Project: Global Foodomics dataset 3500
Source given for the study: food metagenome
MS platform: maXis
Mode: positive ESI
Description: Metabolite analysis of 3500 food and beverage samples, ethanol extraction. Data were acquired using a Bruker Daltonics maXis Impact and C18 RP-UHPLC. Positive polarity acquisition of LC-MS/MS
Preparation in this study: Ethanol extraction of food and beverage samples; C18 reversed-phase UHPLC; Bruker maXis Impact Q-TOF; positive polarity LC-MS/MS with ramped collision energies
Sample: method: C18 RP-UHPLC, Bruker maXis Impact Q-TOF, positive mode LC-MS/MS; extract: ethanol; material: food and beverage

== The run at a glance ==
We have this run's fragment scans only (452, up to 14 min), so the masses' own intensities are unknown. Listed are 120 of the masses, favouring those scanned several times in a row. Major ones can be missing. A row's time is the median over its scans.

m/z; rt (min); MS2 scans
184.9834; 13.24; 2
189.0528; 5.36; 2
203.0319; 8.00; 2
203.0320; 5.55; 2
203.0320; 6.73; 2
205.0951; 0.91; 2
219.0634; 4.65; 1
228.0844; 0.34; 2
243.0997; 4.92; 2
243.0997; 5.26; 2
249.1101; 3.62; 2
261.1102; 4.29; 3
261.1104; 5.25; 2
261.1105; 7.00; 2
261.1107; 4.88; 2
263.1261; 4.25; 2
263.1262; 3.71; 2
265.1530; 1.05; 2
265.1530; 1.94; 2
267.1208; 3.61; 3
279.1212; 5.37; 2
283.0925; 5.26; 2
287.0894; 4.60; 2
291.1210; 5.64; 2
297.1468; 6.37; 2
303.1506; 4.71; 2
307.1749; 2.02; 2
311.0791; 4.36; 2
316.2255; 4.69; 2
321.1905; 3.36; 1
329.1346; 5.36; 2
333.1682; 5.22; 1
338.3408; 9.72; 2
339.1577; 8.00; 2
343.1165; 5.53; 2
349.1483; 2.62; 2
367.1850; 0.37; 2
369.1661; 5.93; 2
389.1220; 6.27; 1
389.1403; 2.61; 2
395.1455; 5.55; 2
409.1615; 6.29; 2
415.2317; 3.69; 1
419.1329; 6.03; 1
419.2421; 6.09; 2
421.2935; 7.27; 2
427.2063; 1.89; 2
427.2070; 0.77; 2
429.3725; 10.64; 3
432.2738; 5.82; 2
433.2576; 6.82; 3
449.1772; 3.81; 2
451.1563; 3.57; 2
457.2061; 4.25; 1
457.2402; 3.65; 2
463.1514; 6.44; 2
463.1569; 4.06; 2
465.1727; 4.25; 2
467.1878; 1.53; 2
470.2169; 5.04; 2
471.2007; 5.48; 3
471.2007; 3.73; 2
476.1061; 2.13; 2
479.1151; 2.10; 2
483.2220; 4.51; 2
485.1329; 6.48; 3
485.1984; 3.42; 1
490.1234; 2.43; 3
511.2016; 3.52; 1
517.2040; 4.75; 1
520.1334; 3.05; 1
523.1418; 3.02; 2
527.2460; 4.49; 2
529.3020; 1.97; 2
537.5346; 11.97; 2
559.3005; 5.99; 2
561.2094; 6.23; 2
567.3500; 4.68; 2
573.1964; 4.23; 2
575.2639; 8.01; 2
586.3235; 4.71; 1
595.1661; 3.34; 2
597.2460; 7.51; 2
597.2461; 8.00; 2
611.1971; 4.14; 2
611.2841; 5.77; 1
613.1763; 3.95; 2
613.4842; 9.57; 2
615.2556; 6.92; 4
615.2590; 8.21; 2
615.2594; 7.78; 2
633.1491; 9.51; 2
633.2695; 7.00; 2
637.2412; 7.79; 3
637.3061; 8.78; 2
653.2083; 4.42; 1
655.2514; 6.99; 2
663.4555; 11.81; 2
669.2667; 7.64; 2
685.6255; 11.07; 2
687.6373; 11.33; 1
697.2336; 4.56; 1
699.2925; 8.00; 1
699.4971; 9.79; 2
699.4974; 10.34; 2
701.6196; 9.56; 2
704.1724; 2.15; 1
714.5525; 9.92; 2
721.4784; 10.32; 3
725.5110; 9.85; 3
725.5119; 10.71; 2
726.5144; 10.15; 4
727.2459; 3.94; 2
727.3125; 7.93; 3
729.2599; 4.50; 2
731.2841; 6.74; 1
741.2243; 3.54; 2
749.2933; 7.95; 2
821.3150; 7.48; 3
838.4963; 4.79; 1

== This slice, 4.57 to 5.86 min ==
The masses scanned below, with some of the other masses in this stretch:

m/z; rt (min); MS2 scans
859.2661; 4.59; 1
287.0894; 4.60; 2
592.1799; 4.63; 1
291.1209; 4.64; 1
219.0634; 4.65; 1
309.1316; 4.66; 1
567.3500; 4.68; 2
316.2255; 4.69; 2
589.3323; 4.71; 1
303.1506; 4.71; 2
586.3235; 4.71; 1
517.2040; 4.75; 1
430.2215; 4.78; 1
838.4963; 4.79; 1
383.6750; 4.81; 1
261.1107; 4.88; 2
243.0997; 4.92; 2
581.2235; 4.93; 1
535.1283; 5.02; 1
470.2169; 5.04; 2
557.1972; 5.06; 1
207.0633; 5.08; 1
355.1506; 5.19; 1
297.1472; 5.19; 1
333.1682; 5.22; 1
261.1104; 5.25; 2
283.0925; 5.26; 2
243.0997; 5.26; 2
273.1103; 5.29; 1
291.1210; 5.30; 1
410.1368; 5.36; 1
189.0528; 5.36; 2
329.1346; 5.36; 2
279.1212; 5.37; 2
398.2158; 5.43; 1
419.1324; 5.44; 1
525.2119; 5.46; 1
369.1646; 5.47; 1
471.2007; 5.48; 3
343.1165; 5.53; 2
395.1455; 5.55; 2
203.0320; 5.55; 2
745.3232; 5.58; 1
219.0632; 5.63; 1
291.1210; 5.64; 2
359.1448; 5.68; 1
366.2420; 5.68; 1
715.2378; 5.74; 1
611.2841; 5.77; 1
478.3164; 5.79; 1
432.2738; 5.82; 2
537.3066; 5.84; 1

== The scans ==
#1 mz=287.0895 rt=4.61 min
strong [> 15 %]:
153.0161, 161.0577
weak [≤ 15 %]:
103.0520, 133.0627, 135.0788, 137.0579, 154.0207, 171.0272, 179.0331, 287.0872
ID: [M+H]+ of isosakuranetin (C16H14O5); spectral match. COc1ccc(C2CC(=O)c3c(O)cc(O)cc3O2)cc1 Regioisomers cannot be ruled out by MS2.
Peak assignments: 287.0872 precursor | 179.0331 C9H7O4+ (piece *C1CC(=O)c2c(O)cc(O)cc2O1) | 161.0577 C10H9O2+ | 153.0161 C7H5O4+ | 137.0579 C8H9O2+ | 135.0788 C9H11O+ | 133.0627 C9H9O+ | 103.0520 C8H7+

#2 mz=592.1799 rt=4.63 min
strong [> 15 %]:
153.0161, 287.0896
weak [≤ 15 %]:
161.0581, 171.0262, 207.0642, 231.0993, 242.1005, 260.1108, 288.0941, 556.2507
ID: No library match. Candidate ion formulas, none certain: C31H30NO11+, score 0.11.

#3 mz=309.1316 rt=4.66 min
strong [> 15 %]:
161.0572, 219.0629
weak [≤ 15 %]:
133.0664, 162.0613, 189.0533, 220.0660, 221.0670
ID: [M+H]+ of C16H20O6; best candidate, uncertain: Isomexoticin, COc1cc(OC)c2ccc(=O)oc2c1CC(O)C(C)(C)O. Estimated probability 0.61. Class: Coumarins and derivatives.
Peak assignments: 219.0629 C12H11O4+ loss of C4H10O2 | 189.0533 C11H9O3+ | 161.0572 C10H9O2+
Possible structures for C16H20O6 [M+H]+ (probability): 61% Isomexoticin, COc1cc(OC)c2ccc(=O)oc2c1CC(O)C(C)(C)O | 39% other

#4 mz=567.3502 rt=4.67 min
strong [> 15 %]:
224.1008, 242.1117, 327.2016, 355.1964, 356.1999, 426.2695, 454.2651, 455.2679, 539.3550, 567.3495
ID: Likely formula C27H46N6O7 ([M+H]+, ion C27H47N6O7+). Estimated probability 1.00. Class: Carboxylic acids and derivatives.
Peak assignments: 567.3495 precursor | 539.3550 C26H47N6O6+ loss of CO | 355.1964 C16H27N4O5+ | 242.1117 C10H16N3O4+ | 224.1008 C10H14N3O3+
Possible structures for C27H46N6O7 [M+H]+ (probability): 9% Cyclo(glycylleucylvalylleucylprolylseryl), CC(C)CC1N=C(O)C(C(C)C)N=C(O)C(CC(C)C)N=C(O)CN=C(O)C(CO)N=C(O)C2CCCN2C1=O | 6% CCC(C)C1NC(=O)CNC(=O)C(CO)NC(=O)C2CCCN2C(=O)C(C(C)CC)NC(=O)C(C(C)C)NC1=O (in silico) | 85% other

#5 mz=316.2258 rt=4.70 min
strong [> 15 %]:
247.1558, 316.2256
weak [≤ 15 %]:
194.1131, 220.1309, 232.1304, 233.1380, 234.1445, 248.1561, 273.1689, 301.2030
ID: Composition C20H30NO2+; not identified further. Estimated probability 0.98.
Peak assignments: 316.2256 precursor | 234.1445 C14H20NO2+ loss of C6H10 | 232.1304 C14H18NO2+ loss of C6H12 | 220.1309 C13H18NO2+ loss of C7H12 | 194.1131 C11H16NO2+

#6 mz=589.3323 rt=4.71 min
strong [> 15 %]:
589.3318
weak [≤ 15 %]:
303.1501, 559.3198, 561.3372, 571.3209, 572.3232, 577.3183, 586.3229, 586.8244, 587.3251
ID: Elutes with scan 4, and together they fit one molecule, C27H46N6O7, as [M+H]+ there and [M+Na]+ here. That would make the ion C27H46N6NaO7+.
Peak assignments: 571.3209 C27H44N6NaO6+ loss of H2O | 561.3372 C26H46N6NaO6+ loss of CO | 559.3198 C26H44N6NaO6+ loss of CH2O

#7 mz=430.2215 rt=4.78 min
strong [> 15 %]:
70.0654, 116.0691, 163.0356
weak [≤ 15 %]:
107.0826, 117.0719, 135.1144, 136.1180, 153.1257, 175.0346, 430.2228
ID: Likely formula C24H31NO6 ([M+H]+, ion C24H32NO6+). Estimated probability 0.84. Class: Carboxylic acids and derivatives.
Peak assignments: 163.0356 C9H7O3+ | 135.1144 C10H15+ | 116.0691 C5H10NO2+ | 107.0826 C8H11+ | 70.0654 C4H8N+

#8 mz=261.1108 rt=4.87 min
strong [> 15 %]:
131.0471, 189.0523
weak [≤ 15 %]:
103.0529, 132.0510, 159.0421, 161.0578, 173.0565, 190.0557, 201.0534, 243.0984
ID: Likely formula C15H16O4 ([M+H]+, ion C15H17O4+). Estimated probability 0.74. Class: Coumarins and derivatives.
Peak assignments: 189.0523 C11H9O3+ loss of C4H8O | 161.0578 C10H9O2+ | 159.0421 C10H7O2+ | 131.0471 C9H7O+ | 103.0529 C8H7+
Possible structures (probability): 13% Meranzin, COc1ccc2ccc(=O)oc2c1CC(O)C(C)(C)O as [M+H-H2O]+ | 9% Isomeranzin, COc1ccc2ccc(=O)oc2c1CC(=O)C(C)C as [M+H]+ | 8% Meranzin, COc1ccc2ccc(=O)oc2c1CC1OC1(C)C as [M+H]+ | 70% other

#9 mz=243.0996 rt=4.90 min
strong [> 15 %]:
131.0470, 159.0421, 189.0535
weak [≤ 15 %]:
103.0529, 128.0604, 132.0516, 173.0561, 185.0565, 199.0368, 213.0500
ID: Appears at about the same time as scan 8, and together they fit one molecule, C15H16O4, as [M+H]+ there and [M+H-H2O]+ here. So this ion is probably C15H15O3+.
Peak assignments: 213.0500 C13H9O3+ loss of C2H6 | 199.0368 C12H7O3+ loss of C3H8 | 189.0535 C11H9O3+ loss of C4H6 | 185.0565 C12H9O2+ loss of C3H6O | 173.0561 C11H9O2+ loss of C4H6O | 159.0421 C10H7O2+ loss of C5H8O | 131.0470 C9H7O+ | 103.0529 C8H7+

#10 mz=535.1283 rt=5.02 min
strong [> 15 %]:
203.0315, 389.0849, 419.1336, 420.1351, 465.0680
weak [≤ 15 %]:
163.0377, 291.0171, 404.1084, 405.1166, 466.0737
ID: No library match. Candidate ion formulas, none certain: C23H27N4O7S2+, score 0.08.

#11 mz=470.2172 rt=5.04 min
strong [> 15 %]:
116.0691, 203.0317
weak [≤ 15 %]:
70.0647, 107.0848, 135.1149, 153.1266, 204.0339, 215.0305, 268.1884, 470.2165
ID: Likely formula C26H31NO7 ([M+H]+, ion C26H32NO7+). Estimated probability 0.74.
Peak assignments: 470.2165 precursor | 268.1884 C15H26NO3+ | 215.0305 C12H7O4+ | 203.0317 C11H7O4+ | 153.1266 C10H17O+ | 135.1149 C10H15+ | 116.0691 C5H10NO2+ | 107.0848 C8H11+ | 70.0647 C4H8N+

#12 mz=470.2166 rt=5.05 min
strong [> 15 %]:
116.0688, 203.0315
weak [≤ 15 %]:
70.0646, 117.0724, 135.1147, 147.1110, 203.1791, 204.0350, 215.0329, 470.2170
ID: Best ion formula, uncertain: C26H32NO7+. Estimated probability 0.74.
Peak assignments: 470.2170 precursor | 215.0329 C12H7O4+ | 203.1791 C15H23+ | 203.0315 C11H7O4+ | 135.1147 C10H15+ | 116.0688 C5H10NO2+ | 70.0646 C4H8N+

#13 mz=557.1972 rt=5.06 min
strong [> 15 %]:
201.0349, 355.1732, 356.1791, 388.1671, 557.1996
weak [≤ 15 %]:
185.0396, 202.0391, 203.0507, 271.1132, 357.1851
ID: Best ion formula, uncertain: C27H34NaO11+. Estimated probability 0.62.
Peak assignments: 355.1732 C18H27O7+ | 185.0396 C6H10NaO5+
Possible structures for C27H34O11 [M+Na]+ (probability): 11% CC(=CCOc1c2ccoc2cc2oc(=O)ccc12)CCC(OC1OC(CO)C(O)C(O)C1O)C(C)(C)O | 89% other

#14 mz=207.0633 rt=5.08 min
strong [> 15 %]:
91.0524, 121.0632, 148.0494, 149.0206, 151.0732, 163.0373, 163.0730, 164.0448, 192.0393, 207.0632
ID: Neutral formula C11H10O4 ([M+H]+); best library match Citropten, SMILES COc1cc(OC)c2ccc(=O)oc2c1.
Peak assignments: 207.0632 precursor | 163.0730 C10H11O2+ loss of CO2 | 163.0373 C9H7O3+ loss of C2H4O | 151.0732 C9H11O2+ loss of C2O2 | 149.0206 C8H5O3+ loss of C3H6O | 121.0632 C8H9O+ loss of C3H2O3

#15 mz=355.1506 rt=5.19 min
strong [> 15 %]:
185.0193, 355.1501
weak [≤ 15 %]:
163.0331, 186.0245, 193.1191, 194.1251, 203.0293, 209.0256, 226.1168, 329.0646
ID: [M+Na]+ of C19H24O5; best candidate, uncertain: Marmin, CC(=CCOc1ccc2ccc(=O)oc2c1)CCC(O)C(C)(C)O. Estimated probability 0.67. Class: Coumarins and derivatives.
Peak assignments: 355.1501 precursor | 163.0331 C7H8NaO3+
Possible structures for C19H24O5 [M+Na]+ (probability): 67% Marmin, CC(=CCOc1ccc2ccc(=O)oc2c1)CCC(O)C(C)(C)O | 33% other

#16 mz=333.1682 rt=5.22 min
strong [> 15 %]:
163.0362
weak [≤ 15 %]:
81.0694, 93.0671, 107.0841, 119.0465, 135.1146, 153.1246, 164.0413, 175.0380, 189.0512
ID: Elutes with scan 15, and together they fit one molecule, C19H24O5, as [M+Na]+ there and [M+H]+ here. [M+H]+ of C19H24O5; best candidate, uncertain: Marmin, CC(=CCOc1ccc2ccc(=O)oc2c1)CCC(O)C(C)(C)O. Estimated probability 0.62.
Peak assignments: 175.0380 C10H7O3+ | 163.0362 C9H7O3+ | 153.1246 C10H17O+ | 135.1146 C10H15+ | 107.0841 C8H11+
Possible structures for C19H24O5 [M+H]+ (probability): 62% Marmin, CC(=CCOc1ccc2ccc(=O)oc2c1)CCC(O)C(C)(C)O | 38% other

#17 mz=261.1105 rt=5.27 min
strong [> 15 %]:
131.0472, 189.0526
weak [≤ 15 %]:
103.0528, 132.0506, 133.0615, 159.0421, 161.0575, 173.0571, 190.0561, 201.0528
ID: Likely formula C15H16O4 ([M+H]+, ion C15H17O4+). Estimated probability 0.74. Class: Coumarins and derivatives.
Peak assignments: 189.0526 C11H9O3+ loss of C4H8O | 161.0575 C10H9O2+ | 159.0421 C10H7O2+ | 131.0472 C9H7O+ | 103.0528 C8H7+
Possible structures (probability): 13% Meranzin, COc1ccc2ccc(=O)oc2c1CC(O)C(C)(C)O as [M+H-H2O]+ | 9% Isomeranzin, COc1ccc2ccc(=O)oc2c1CC(=O)C(C)C as [M+H]+ | 8% Meranzin, COc1ccc2ccc(=O)oc2c1CC1OC1(C)C as [M+H]+ | 70% other

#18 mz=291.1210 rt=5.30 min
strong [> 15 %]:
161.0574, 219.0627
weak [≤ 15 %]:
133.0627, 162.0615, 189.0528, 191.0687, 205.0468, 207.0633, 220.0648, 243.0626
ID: Likely formula C16H18O5 ([M+H]+, ion C16H19O5+). Estimated probability 0.84. Class: Coumarins and derivatives.
Peak assignments: 243.0626 C14H11O4+ | 219.0627 C12H11O4+ loss of C4H8O | 207.0633 C11H11O4+ loss of C5H8O | 205.0468 C11H9O4+ loss of C5H10O | 191.0687 C11H11O3+ | 189.0528 C11H9O3+ | 161.0574 C10H9O2+ | 133.0627 C9H9O+
Possible structures (probability): 12% Isosibiricin, COc1cc(OC)c2ccc(=O)oc2c1CC(=O)C(C)C as [M+H]+ | 4% Sibiricin, COc1cc(OC)c2ccc(=O)oc2c1CC1OC1(C)C as [M+H]+ | 3% Isomexoticin, COc1cc(OC)c2ccc(=O)oc2c1CC(O)C(C)(C)O as [M+H-H2O]+ | 81% other

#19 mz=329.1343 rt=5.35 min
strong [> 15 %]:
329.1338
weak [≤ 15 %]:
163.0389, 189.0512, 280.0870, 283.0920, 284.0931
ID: Best ion formula, uncertain: C17H22NaO5+. Estimated probability 0.84.
Peak assignments: 329.1338 precursor | 283.0920 C15H16NaO4+ loss of C2H6O | 163.0389 C9H7O3+
Possible structures for C17H22O5 [M+Na]+ (probability): 22% CCOC(C)(C)C(O)Cc1c(OC)ccc2ccc(=O)oc12 | 3% CCOC1OC(C(=O)O)=CC(c2ccccc2)C1CCCO | 75% other

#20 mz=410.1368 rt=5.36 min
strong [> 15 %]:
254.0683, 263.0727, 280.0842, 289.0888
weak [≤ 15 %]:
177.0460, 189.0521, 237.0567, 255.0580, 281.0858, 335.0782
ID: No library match. Candidate ion formulas, none certain: C18H24N3O6S+, score 0.17.

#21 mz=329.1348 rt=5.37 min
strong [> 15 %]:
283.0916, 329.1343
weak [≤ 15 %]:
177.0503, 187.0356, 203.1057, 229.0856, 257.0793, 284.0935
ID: Likely formula C17H22O5 ([M+Na]+, ion C17H22NaO5+). Estimated probability 0.95.
Peak assignments: 329.1343 precursor | 283.0916 C15H16NaO4+ loss of C2H6O | 229.0856 C14H13O3+ | 203.1057 C13H15O2+ | 177.0503 C8H10NaO3+
Possible structures for C17H22O5 [M+Na]+ (probability): 36% CCOC(C)(C)C(O)Cc1c(OC)ccc2ccc(=O)oc12 | 5% 8-(2-ethoxy-3-hydroxy-3-methylbutyl)-7-methoxychromen-2-one, CCOC(Cc1c(OC)ccc2ccc(=O)oc12)C(C)(C)O | 59% other

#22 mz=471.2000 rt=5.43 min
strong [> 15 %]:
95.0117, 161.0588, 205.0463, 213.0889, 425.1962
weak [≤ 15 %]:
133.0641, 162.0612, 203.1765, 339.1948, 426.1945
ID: [M+H]+ of C26H30O8: Limonin, CC1(C)OC2CC(=O)OCC23C1CC(=O)C1(C)C3CCC2(C)C(c3ccoc3)OC(=O)C3OC321, or an isomer much like it. Estimated probability 0.96.
Peak assignments: 339.1948 C22H27O3+ | 213.0889 C14H13O2+ | 205.0463 C11H9O4+ | 203.1765 C15H23+ | 161.0588 C10H9O2+ | 133.0641 C9H9O+ | 95.0117 C5H3O2+
Possible structures for C26H30O8 [M+H]+ (probability): 45% Limonin, CC1(C)OC2CC(=O)OCC23C1CC(=O)C1(C)C3CCC2(C)C(c3ccoc3)OC(=O)C3OC321 | 55% other

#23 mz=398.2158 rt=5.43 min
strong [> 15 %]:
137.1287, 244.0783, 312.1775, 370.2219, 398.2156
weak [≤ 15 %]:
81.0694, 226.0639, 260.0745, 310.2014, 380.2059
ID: Composition C20H32NO7+; not identified further. Estimated probability 0.91.
Peak assignments: 398.2156 precursor | 380.2059 C20H30NO6+ loss of H2O | 370.2219 C19H32NO6+ loss of CO | 312.1775 C16H26NO5+ loss of C4H6O2 | 260.0745 C10H14NO7+ | 244.0783 C10H14NO6+ | 81.0694 C6H9+

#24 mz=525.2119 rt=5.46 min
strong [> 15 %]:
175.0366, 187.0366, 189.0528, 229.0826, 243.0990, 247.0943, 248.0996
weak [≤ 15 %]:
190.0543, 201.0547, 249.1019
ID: Likely formula C29H32O9 ([M+H]+, ion C29H33O9+). Estimated probability 0.89.
Peak assignments: 247.0943 C14H15O4+ | 243.0990 C15H15O3+ | 229.0826 C14H13O3+ | 201.0547 C12H9O3+ | 189.0528 C11H9O3+ | 187.0366 C11H7O3+ | 175.0366 C10H7O3+
Possible structures for C29H32O9 [M+H]+ (probability): 16% COc1ccc2ccc(=O)oc2c1CC(OC(Cc1c(O)ccc2ccc(=O)oc12)C(C)(C)O)C(C)(C)O (in silico) | 84% other

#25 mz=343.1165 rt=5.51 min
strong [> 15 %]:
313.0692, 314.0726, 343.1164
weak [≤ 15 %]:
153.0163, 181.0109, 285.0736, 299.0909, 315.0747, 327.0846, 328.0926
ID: [M+H]+ of 6-Demethoxytangeretin (C19H18O6); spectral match. COc1ccc(-c2cc(=O)c3c(OC)cc(OC)c(OC)c3o2)cc1.
Peak assignments: 343.1164 precursor | 327.0846 C18H15O6+ loss of CH4 | 313.0692 C17H13O6+ loss of C2H6 | 299.0909 C17H15O5+ loss of C2H4O | 285.0736 C16H13O5+ loss of C3H6O | 181.0109 C8H5O5+ | 153.0163 C7H5O4+

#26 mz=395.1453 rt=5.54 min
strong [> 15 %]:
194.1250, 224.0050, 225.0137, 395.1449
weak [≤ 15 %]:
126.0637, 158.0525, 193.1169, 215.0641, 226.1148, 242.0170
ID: Composition C21H24NaO6+; not identified further. Estimated probability 1.00. Class: Coumarins and derivatives.
Peak assignments: 395.1449 precursor | 215.0641 C11H12NaO3+ | 193.1169 C10H18NaO2+

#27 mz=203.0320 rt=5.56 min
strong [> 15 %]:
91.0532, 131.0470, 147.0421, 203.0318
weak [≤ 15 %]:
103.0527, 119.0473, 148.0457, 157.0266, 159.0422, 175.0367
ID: Composition C11H7O4+; not identified further. Estimated probability 1.00. Class: Coumarins and derivatives.
Peak assignments: 203.0318 precursor | 175.0367 C10H7O3+ loss of CO | 159.0422 C10H7O2+ loss of CO2 | 147.0421 C9H7O2+ loss of C2O2 | 131.0470 C9H7O+ loss of C2O3 | 119.0473 C8H7O+ loss of C3O3

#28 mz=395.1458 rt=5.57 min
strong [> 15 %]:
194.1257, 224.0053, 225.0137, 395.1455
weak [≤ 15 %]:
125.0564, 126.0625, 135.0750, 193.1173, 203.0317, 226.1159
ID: Composition C21H24NaO6+; not identified further. Estimated probability 1.00. Class: Coumarins and derivatives.
Peak assignments: 395.1455 precursor | 203.0317 C11H7O4+ | 193.1173 C10H18NaO2+ | 135.0750 C7H12NaO+

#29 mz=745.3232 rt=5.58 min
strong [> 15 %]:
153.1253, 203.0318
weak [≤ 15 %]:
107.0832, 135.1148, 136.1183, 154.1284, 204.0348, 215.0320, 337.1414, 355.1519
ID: Composition C42H49O12+; not identified further. Estimated probability 1.00.
Peak assignments: 215.0320 C12H7O4+ | 203.0318 C11H7O4+ | 153.1253 C10H17O+ | 135.1148 C10H15+

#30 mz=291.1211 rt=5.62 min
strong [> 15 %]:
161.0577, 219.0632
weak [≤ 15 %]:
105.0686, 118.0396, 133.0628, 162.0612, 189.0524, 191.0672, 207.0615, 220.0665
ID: Likely formula C16H18O5 ([M+H]+, ion C16H19O5+). Estimated probability 0.84. Class: Coumarins and derivatives.
Peak assignments: 219.0632 C12H11O4+ loss of C4H8O | 189.0524 C11H9O3+ | 161.0577 C10H9O2+ | 133.0628 C9H9O+
Possible structures (probability): 12% Isosibiricin, COc1cc(OC)c2ccc(=O)oc2c1CC(=O)C(C)C as [M+H]+ | 4% Sibiricin, COc1cc(OC)c2ccc(=O)oc2c1CC1OC1(C)C as [M+H]+ | 3% Isomexoticin, COc1cc(OC)c2ccc(=O)oc2c1CC(O)C(C)(C)O as [M+H-H2O]+ | 81% other

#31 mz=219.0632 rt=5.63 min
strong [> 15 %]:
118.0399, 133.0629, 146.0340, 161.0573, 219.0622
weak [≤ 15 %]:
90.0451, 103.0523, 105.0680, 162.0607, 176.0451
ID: Level 3: related to the [M+H]+ ion of Anhydrobrazilic Acid, COc1ccc2c(=O)c(CC(=O)O)coc2c1, with -O (-15.9949 Da). Likely C12H10O4, observed as [M+H]+. Probably one oxygen fewer (a deoxy form); the site is not known. The link is tentative.
Peak assignments: 219.0622 precursor | 161.0573 C10H9O2+ loss of C2H2O2 | 133.0629 C9H9O+ loss of C3H2O3 | 105.0680 C8H9+ | 103.0523 C8H7+

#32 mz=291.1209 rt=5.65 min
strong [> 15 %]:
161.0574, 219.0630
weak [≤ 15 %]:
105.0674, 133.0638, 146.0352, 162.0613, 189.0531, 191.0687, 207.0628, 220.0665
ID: Likely formula C16H18O5 ([M+H]+, ion C16H19O5+). Estimated probability 0.84. Class: Coumarins and derivatives.
Peak assignments: 219.0630 C12H11O4+ loss of C4H8O | 189.0531 C11H9O3+ | 161.0574 C10H9O2+ | 133.0638 C9H9O+
Possible structures (probability): 12% Isosibiricin, COc1cc(OC)c2ccc(=O)oc2c1CC(=O)C(C)C as [M+H]+ | 4% Sibiricin, COc1cc(OC)c2ccc(=O)oc2c1CC1OC1(C)C as [M+H]+ | 3% Isomexoticin, COc1cc(OC)c2ccc(=O)oc2c1CC(O)C(C)(C)O as [M+H-H2O]+ | 81% other

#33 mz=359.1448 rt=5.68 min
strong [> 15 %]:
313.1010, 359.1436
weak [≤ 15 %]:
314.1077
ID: Likely formula C18H24O6 ([M+Na]+, ion C18H24NaO6+). Estimated probability 0.97.
Peak assignments: 359.1436 precursor | 313.1010 C16H18NaO5+ loss of C2H6O
Possible structures for C18H24O6 [M+Na]+ (probability): 7% CCOC(C)(C)C(O)Cc1c(OC)cc(OC)c2ccc(=O)oc12 | 4% CCOC(C)(C)C(O)Cc1c(OC)c(OC)cc2ccc(=O)oc12 | 89% other

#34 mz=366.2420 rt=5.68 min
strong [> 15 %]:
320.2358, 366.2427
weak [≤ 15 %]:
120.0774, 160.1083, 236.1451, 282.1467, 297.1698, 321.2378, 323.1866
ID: Likely formula C24H31NO2 ([M+H]+, ion C24H32NO2+). Estimated probability 0.91.
Peak assignments: 366.2427 precursor | 320.2358 C23H30N+ loss of CH2O2 | 282.1467 C18H20NO2+ loss of C6H12

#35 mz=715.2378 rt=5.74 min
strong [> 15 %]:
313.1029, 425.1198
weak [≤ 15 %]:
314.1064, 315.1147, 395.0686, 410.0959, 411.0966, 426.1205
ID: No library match. Candidate ion formulas, none certain: C27H43N2O20+, score 0.12.

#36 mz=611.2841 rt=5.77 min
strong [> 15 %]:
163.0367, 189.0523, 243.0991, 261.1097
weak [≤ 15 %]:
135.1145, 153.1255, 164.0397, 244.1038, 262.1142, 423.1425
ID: Likely formula C34H42O10 ([M+H]+, ion C34H43O10+). Estimated probability 0.72.
Peak assignments: 423.1425 C24H23O7+ | 261.1097 C15H17O4+ | 243.0991 C15H15O3+ | 189.0523 C11H9O3+ | 163.0367 C9H7O3+ | 153.1255 C10H17O+ | 135.1145 C10H15+

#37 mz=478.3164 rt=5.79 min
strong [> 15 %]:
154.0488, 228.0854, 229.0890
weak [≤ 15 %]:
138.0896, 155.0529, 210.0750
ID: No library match. Candidate ion formulas, none certain: C24H48NO6S+, score 0.39.

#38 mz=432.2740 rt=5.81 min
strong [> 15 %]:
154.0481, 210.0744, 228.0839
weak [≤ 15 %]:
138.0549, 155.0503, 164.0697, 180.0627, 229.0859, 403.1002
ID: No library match. Candidate ion formulas, none certain: C25H38NO5+, score 0.50; C22H42NO5S+, score 0.35.

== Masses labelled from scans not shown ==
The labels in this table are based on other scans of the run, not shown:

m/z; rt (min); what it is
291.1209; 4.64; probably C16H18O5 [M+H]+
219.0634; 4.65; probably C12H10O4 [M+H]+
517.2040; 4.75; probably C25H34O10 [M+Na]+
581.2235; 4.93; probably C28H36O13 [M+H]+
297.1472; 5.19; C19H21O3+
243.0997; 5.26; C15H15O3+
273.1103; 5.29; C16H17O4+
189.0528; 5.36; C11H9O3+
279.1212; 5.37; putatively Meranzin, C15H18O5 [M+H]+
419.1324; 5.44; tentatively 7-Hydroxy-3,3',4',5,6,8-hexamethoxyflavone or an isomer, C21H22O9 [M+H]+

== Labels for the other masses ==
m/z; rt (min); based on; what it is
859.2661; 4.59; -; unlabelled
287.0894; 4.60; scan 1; putatively isosakuranetin, C16H14O5 [M+H]+
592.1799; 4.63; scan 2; unlabelled
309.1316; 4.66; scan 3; tentatively Isomexoticin, C16H20O6 [M+H]+
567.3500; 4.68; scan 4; probably C27H46N6O7 [M+H]+
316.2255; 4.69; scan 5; C20H30NO2+
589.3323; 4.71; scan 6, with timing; probably [M+Na]+ of the molecule that gives 567.3500 (C27H46N6O7)
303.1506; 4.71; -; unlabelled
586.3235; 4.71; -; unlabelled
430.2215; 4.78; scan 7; probably C24H31NO6 [M+H]+
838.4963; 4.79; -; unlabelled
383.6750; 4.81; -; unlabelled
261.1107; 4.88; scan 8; probably C15H16O4 [M+H]+
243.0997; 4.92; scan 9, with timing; probably [M+H-H2O]+ of the molecule that gives 261.1107 (C15H16O4)
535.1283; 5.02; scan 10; unlabelled
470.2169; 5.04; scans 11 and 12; probably C26H31NO7 [M+H]+
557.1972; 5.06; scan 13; tentatively C27H34NaO11+
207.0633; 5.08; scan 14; putatively Citropten, C11H10O4 [M+H]+
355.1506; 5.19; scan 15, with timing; probably [M+Na]+ of the molecule that gives 333.1682 (tentatively Marmin)
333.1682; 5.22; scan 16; tentatively Marmin, C19H24O5 [M+H]+
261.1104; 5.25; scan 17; probably C15H16O4 [M+H]+
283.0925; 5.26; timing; probably [M+Na]+ of the molecule that gives 261.1104 (C15H16O4)
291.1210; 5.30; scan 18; probably C16H18O5 [M+H]+
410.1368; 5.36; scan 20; unlabelled
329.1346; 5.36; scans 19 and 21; probably C17H22O5 [M+Na]+
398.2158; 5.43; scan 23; C20H32NO7+
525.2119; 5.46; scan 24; probably C29H32O9 [M+H]+
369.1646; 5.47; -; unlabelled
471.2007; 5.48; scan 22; Limonin or an isomer, C26H30O8 [M+H]+
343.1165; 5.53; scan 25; putatively 6-Demethoxytangeretin, C19H18O6 [M+H]+
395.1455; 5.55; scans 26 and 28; C21H24NaO6+
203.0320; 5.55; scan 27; C11H7O4+
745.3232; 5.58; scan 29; C42H49O12+
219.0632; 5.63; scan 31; probably C12H10O4 [M+H]+
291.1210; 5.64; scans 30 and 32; probably C16H18O5 [M+H]+
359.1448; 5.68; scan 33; probably C18H24O6 [M+Na]+
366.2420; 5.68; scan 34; probably C24H31NO2 [M+H]+
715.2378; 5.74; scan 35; unlabelled
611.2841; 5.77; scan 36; probably C34H42O10 [M+H]+
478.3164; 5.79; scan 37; unlabelled
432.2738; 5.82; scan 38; unlabelled
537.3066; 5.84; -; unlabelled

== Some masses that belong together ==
- At 4.68 min, 2 masses probably come from one molecule, C27H46N6O7: 567.3500 [M+H]+ and 589.3323 [M+Na]+.
- At 4.88 min, 2 masses probably come from one molecule, C15H16O4: 261.1107 [M+H]+ and 243.0997 [M+H-H2O]+.
- At 5.22 min, 2 masses probably come from one molecule, tentatively Marmin (C19H24O5): 333.1682 [M+H]+ and 355.1506 [M+Na]+.
- At 5.25 min, 2 masses probably come from one molecule, C15H16O4: 261.1104 [M+H]+ and 283.0925 [M+Na]+.